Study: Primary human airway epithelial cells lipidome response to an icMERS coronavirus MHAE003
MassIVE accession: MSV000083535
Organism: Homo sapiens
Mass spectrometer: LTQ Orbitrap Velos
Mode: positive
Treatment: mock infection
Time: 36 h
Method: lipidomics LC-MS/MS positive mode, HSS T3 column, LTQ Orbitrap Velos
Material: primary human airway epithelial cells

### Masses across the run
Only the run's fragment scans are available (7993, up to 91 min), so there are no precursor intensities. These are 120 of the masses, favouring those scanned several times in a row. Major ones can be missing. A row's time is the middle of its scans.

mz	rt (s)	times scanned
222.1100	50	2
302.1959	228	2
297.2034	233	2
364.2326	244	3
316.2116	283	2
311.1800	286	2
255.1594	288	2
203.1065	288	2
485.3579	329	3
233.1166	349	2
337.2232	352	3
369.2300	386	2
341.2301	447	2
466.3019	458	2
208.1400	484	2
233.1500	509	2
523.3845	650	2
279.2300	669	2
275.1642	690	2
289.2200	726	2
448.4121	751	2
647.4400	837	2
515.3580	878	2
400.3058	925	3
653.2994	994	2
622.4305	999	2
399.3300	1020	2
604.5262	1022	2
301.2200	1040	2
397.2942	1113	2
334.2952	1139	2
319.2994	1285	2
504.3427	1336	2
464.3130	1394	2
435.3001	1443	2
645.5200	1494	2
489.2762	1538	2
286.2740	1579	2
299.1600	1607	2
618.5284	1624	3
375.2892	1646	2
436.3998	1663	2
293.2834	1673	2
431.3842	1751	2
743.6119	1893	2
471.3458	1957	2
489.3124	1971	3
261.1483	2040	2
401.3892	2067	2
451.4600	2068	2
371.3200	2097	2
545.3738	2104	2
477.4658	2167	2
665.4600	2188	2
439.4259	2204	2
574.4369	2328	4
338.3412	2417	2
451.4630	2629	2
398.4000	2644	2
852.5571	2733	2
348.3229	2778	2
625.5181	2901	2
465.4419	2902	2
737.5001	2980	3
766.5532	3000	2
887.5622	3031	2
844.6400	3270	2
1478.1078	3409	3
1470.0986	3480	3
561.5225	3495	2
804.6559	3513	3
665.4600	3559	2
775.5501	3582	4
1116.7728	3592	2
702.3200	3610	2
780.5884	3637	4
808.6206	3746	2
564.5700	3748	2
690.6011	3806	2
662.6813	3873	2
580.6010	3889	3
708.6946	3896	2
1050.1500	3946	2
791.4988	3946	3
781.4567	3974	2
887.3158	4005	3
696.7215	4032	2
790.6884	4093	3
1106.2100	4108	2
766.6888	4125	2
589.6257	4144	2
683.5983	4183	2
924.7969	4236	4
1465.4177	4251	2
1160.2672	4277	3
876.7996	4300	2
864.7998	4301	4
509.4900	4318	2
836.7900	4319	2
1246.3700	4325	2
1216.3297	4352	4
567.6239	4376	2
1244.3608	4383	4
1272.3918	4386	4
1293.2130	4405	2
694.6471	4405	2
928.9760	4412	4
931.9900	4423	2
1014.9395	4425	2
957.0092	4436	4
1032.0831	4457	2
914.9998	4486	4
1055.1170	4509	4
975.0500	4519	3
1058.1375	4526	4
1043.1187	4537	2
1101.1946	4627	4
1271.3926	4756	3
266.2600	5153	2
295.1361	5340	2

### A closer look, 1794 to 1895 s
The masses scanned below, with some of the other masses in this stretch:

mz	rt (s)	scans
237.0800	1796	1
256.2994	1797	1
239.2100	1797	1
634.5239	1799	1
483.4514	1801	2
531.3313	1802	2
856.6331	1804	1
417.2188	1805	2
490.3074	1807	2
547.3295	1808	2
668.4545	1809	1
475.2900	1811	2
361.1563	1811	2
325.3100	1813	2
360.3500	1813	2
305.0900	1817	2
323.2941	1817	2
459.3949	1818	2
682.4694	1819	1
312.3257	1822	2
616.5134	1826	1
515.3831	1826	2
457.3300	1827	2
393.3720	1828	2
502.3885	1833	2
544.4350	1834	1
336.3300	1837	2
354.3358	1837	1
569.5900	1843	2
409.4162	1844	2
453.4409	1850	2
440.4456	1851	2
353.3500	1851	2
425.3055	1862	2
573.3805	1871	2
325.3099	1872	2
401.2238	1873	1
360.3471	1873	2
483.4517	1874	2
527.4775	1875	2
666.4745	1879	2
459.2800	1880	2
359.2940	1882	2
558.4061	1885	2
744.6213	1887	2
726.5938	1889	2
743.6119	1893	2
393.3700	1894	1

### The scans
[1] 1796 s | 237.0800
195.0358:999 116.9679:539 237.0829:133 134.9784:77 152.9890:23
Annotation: Likely inorganic or metal-containing ion. Confidence 0.93.

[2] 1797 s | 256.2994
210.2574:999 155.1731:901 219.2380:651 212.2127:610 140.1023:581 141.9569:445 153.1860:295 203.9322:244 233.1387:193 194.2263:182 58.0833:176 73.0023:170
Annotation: Ion formula probably C17H38N+. Some main peaks are unassigned, so the spectrum may be mixed.

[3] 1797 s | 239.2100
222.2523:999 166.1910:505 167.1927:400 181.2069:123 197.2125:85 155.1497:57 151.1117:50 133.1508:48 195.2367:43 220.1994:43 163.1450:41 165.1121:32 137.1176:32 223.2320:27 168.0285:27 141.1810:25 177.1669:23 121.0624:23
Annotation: Ion formula probably C14H27N2O+. This scan alone may not settle the call. Some main peaks are unassigned, so the spectrum may be mixed.

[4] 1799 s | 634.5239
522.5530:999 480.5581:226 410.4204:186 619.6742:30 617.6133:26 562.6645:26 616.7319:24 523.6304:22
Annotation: Likely inorganic or metal-containing ion. Confidence 0.80.

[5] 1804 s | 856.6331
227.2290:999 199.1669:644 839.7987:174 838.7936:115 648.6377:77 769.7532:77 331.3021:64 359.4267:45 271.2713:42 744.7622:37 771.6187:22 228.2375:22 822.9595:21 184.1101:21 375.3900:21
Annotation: Ion formula probably C44H90NO14+. This scan alone may not settle the call. Some main peaks are unassigned, so the spectrum may be mixed.

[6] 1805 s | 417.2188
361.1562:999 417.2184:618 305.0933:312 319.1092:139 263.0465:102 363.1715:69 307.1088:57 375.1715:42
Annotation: Precursor loses C4H8 to 361.1562. Ranked ion formulas (unconfirmed): C23H33N2O3S+ 0.18; C24H34O4P+ 0.10. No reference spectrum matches.

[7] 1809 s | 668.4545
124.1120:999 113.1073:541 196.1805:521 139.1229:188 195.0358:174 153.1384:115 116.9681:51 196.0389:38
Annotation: Fragments with one fitting formula: 153.1384 C9H17N2+, 139.1229 C8H15N2+, 124.1120 C8H14N+, 113.1073 C6H13N2+. No confident formula. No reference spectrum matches.

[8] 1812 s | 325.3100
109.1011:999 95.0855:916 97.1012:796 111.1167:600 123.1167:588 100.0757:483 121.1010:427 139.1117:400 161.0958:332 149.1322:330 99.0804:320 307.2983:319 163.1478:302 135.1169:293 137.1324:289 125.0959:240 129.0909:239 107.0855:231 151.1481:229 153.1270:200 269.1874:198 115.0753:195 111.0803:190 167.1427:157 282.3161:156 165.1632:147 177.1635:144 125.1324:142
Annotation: C21H41O2+; most likely C21H40O2 as [M+H]+. No structure assigned. Confidence 0.89.
Annotated peaks:
  95.0855 C7H11+
  97.1012 C7H13+
  99.0804 C6H11O+
  107.0855 C8H11+
  109.1011 C8H13+
  111.0803 C7H11O+
  111.1167 C8H15+
  115.0753 C6H11O2+
  121.1010 C9H13+
  123.1167 C9H15+
  125.0959 C8H13O+
  125.1324 C9H17+
  129.0909 C7H13O2+ loss of C14H28
  135.1169 C10H15+
  137.1324 C10H17+ loss of C11H24O2
  139.1117 C9H15O+ loss of C12H26O
  149.1322 C11H17+
  151.1481 C11H19+ loss of C10H22O2
  153.1270 C10H17O+ loss of C11H24O
  163.1478 C12H19+
  165.1632 C12H21+ loss of C9H20O2
  167.1427 C11H19O+ loss of C10H22O
  177.1635 C13H21+
  307.2983 C21H39O+ loss of H2O

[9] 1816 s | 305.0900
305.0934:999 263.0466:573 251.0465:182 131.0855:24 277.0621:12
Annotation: Ranked ion formulas (unconfirmed): C18H13N2O3+ 0.16. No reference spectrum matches.

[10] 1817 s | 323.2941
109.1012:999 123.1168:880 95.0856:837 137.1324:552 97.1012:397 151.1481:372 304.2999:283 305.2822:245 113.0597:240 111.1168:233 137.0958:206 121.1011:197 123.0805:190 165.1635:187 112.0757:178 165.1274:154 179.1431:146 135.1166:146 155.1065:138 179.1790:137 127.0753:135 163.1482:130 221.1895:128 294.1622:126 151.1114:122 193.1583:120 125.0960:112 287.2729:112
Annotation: C21H39O2+; most likely C21H38O2 as [M+H]+. No structure assigned. Confidence 0.79.
Ranked candidates for C21H38O2 [M+H]+:
  3-Hexadecyl-5-methylfuran-2(5H)-one, CCCCCCCCCCCCCCCCC1=CC(C)OC1=O: 15%
  none of these: 85%
Annotated peaks:
  95.0856 C7H11+
  97.1012 C7H13+
  109.1012 C8H13+
  111.1168 C8H15+
  113.0597 C6H9O2+
  121.1011 C9H13+
  123.0805 C8H11O+
  123.1168 C9H15+
  125.0960 C8H13O+ loss of C13H26O
  127.0753 C7H11O2+ loss of C14H28
  135.1166 C10H15+ loss of C11H24O2
  137.0958 C9H13O+ loss of C12H26O
  137.1324 C10H17+ loss of C11H22O2
  151.1114 C10H15O+ loss of C11H24O
  151.1481 C11H19+ loss of C10H20O2
  155.1065 C9H15O2+ loss of C12H24
  163.1482 C12H19+ loss of C9H20O2
  165.1274 C11H17O+ loss of C10H22O
  165.1635 C12H21+ loss of C9H18O2
  179.1431 C12H19O+ loss of C9H20O
  179.1790 C13H23+ loss of C8H16O2
  193.1583 C13H21O+ loss of C8H18O
  221.1895 C15H25O+ loss of C6H14O
  287.2729 C21H35+ loss of 2 H2O
  305.2822 C21H37O+ loss of H2O

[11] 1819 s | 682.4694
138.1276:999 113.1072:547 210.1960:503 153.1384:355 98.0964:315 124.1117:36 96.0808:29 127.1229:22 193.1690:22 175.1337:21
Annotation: Fragments with one fitting formula: 153.1384 C9H17N2+, 138.1276 C9H16N+, 113.1072 C6H13N2+, 98.0964 C6H12N+. No confident formula. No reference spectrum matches.

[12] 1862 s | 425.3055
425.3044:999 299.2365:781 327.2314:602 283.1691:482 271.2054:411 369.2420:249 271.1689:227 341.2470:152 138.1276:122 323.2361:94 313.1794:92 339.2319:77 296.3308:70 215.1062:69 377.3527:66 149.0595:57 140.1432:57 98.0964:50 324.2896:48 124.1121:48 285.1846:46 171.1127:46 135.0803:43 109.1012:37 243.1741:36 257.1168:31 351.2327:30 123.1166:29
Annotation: Precursor loses C4H8 to 369.2420. Fragments with one fitting formula: 140.1432 C9H18N+, 138.1276 C9H16N+, 124.1121 C8H14N+, 98.0964 C6H12N+. No confident formula. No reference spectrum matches.

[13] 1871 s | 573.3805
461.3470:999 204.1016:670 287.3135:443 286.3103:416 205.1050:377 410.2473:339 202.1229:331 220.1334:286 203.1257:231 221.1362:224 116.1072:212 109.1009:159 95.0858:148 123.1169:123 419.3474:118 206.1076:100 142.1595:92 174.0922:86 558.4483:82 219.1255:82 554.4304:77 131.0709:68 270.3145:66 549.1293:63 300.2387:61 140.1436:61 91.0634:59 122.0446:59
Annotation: Fragments with one fitting formula: 142.1595 C9H20N+, 140.1436 C9H18N+, 123.1169 C9H15+, 109.1009 C8H13+, 95.0858 C7H11+. No confident formula. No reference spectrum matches.

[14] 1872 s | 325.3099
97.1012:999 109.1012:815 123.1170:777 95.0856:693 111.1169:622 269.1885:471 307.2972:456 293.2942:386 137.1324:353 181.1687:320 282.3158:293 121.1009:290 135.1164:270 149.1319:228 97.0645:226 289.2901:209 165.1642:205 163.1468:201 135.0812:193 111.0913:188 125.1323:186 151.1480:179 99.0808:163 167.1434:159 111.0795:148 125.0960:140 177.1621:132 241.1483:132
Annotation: C21H41O2+; most likely C21H40O2 as [M+H]+. No structure assigned. Confidence 0.83.
Annotated peaks:
  95.0856 C7H11+
  97.0645 C6H9O+
  97.1012 C7H13+
  99.0808 C6H11O+
  109.1012 C8H13+
  111.0795 C7H11O+
  111.1169 C8H15+
  121.1009 C9H13+
  123.1170 C9H15+
  125.0960 C8H13O+
  125.1323 C9H17+
  135.1164 C10H15+
  137.1324 C10H17+ loss of C11H24O2
  149.1319 C11H17+
  151.1480 C11H19+ loss of C10H22O2
  163.1468 C12H19+
  165.1642 C12H21+ loss of C9H20O2
  167.1434 C11H19O+ loss of C10H22O
  289.2901 C21H37+ loss of 2 H2O
  307.2972 C21H39O+ loss of H2O

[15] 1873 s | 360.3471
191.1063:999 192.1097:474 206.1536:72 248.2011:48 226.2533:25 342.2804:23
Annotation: Ion formula probably C21H46NO3+.

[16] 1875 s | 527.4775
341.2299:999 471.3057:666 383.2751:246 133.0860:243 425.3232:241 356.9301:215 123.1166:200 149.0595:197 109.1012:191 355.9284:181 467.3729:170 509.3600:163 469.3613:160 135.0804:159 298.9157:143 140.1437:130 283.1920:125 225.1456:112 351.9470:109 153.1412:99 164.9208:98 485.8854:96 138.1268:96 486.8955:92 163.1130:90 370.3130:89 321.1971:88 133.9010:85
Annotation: Fragments with one fitting formula: 140.1437 C9H18N+, 123.1166 C9H15+, 109.1012 C8H13+. No confident formula. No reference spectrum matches.

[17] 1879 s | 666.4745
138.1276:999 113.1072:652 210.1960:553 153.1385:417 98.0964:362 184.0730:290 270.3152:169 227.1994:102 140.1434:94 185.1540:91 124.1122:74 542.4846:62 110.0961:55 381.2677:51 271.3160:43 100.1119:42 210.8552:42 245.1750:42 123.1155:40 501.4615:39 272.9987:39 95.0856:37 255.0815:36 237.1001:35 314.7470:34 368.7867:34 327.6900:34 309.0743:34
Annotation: Fragments with one fitting formula: 153.1385 C9H17N2+, 140.1434 C9H18N+, 138.1276 C9H16N+, 124.1122 C8H14N+, 113.1072 C6H13N2+, 110.0961 C7H12N+, 98.0964 C6H12N+. No confident formula. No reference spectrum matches.

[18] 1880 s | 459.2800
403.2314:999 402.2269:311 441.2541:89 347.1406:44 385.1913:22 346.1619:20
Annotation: Ranked ion formulas (unconfirmed): C20H43O11+ 0.13. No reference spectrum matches.

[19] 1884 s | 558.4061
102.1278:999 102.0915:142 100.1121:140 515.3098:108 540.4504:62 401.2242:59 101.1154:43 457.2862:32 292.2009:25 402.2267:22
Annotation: Fragments with one fitting formula: 102.1278 C6H16N+, 100.1121 C6H14N+. No confident formula. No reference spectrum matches.

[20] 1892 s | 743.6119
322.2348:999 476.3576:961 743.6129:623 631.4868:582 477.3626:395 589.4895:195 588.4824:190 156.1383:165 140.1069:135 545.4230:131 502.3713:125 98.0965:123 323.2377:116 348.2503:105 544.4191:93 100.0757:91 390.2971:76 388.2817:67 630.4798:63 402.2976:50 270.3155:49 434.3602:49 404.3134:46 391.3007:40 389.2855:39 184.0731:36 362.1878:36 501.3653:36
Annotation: Fragments with one fitting formula: 98.0965 C6H12N+. Ranked ion formulas (unconfirmed): C42H83N2O8+ 0.14. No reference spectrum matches.

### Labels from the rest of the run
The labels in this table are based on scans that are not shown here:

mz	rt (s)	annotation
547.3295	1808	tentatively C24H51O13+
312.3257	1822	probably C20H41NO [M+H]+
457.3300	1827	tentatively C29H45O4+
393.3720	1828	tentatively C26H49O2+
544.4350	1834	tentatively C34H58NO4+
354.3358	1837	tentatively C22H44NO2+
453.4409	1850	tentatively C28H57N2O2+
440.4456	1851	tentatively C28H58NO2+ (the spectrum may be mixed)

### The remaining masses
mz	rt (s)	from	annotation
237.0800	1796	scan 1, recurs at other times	probably an inorganic or metal-containing ion (perhaps background, or a peak's tail)
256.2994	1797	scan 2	tentatively C17H38N+ (the spectrum may be mixed)
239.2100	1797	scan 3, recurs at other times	tentatively C14H27N2O+ (the spectrum may be mixed) (perhaps background, or a peak's tail)
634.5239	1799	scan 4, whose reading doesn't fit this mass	unlabelled
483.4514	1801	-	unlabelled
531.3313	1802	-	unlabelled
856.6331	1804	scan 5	tentatively C44H90NO14+ (the spectrum may be mixed)
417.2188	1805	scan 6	unlabelled
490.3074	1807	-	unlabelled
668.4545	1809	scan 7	unlabelled
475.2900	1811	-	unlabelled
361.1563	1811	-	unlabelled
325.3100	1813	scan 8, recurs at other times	probably C21H40O2 [M+H]+ (perhaps background, or a peak's tail)
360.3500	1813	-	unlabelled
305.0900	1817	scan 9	unlabelled
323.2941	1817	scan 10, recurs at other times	probably C21H38O2 [M+H]+ (perhaps background, or a peak's tail)
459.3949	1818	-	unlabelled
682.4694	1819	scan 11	unlabelled
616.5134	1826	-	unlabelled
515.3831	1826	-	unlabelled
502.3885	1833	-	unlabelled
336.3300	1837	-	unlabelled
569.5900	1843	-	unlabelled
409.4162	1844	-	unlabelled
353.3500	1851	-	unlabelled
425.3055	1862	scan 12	unlabelled
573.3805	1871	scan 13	unlabelled
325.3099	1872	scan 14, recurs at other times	probably C21H40O2 [M+H]+ (perhaps background, or a peak's tail)
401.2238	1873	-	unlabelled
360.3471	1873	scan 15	tentatively C21H46NO3+
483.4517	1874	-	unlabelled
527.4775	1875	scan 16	unlabelled
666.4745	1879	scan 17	unlabelled
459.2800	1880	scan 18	unlabelled
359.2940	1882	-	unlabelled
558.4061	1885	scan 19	unlabelled
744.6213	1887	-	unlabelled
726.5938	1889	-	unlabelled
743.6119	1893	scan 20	unlabelled
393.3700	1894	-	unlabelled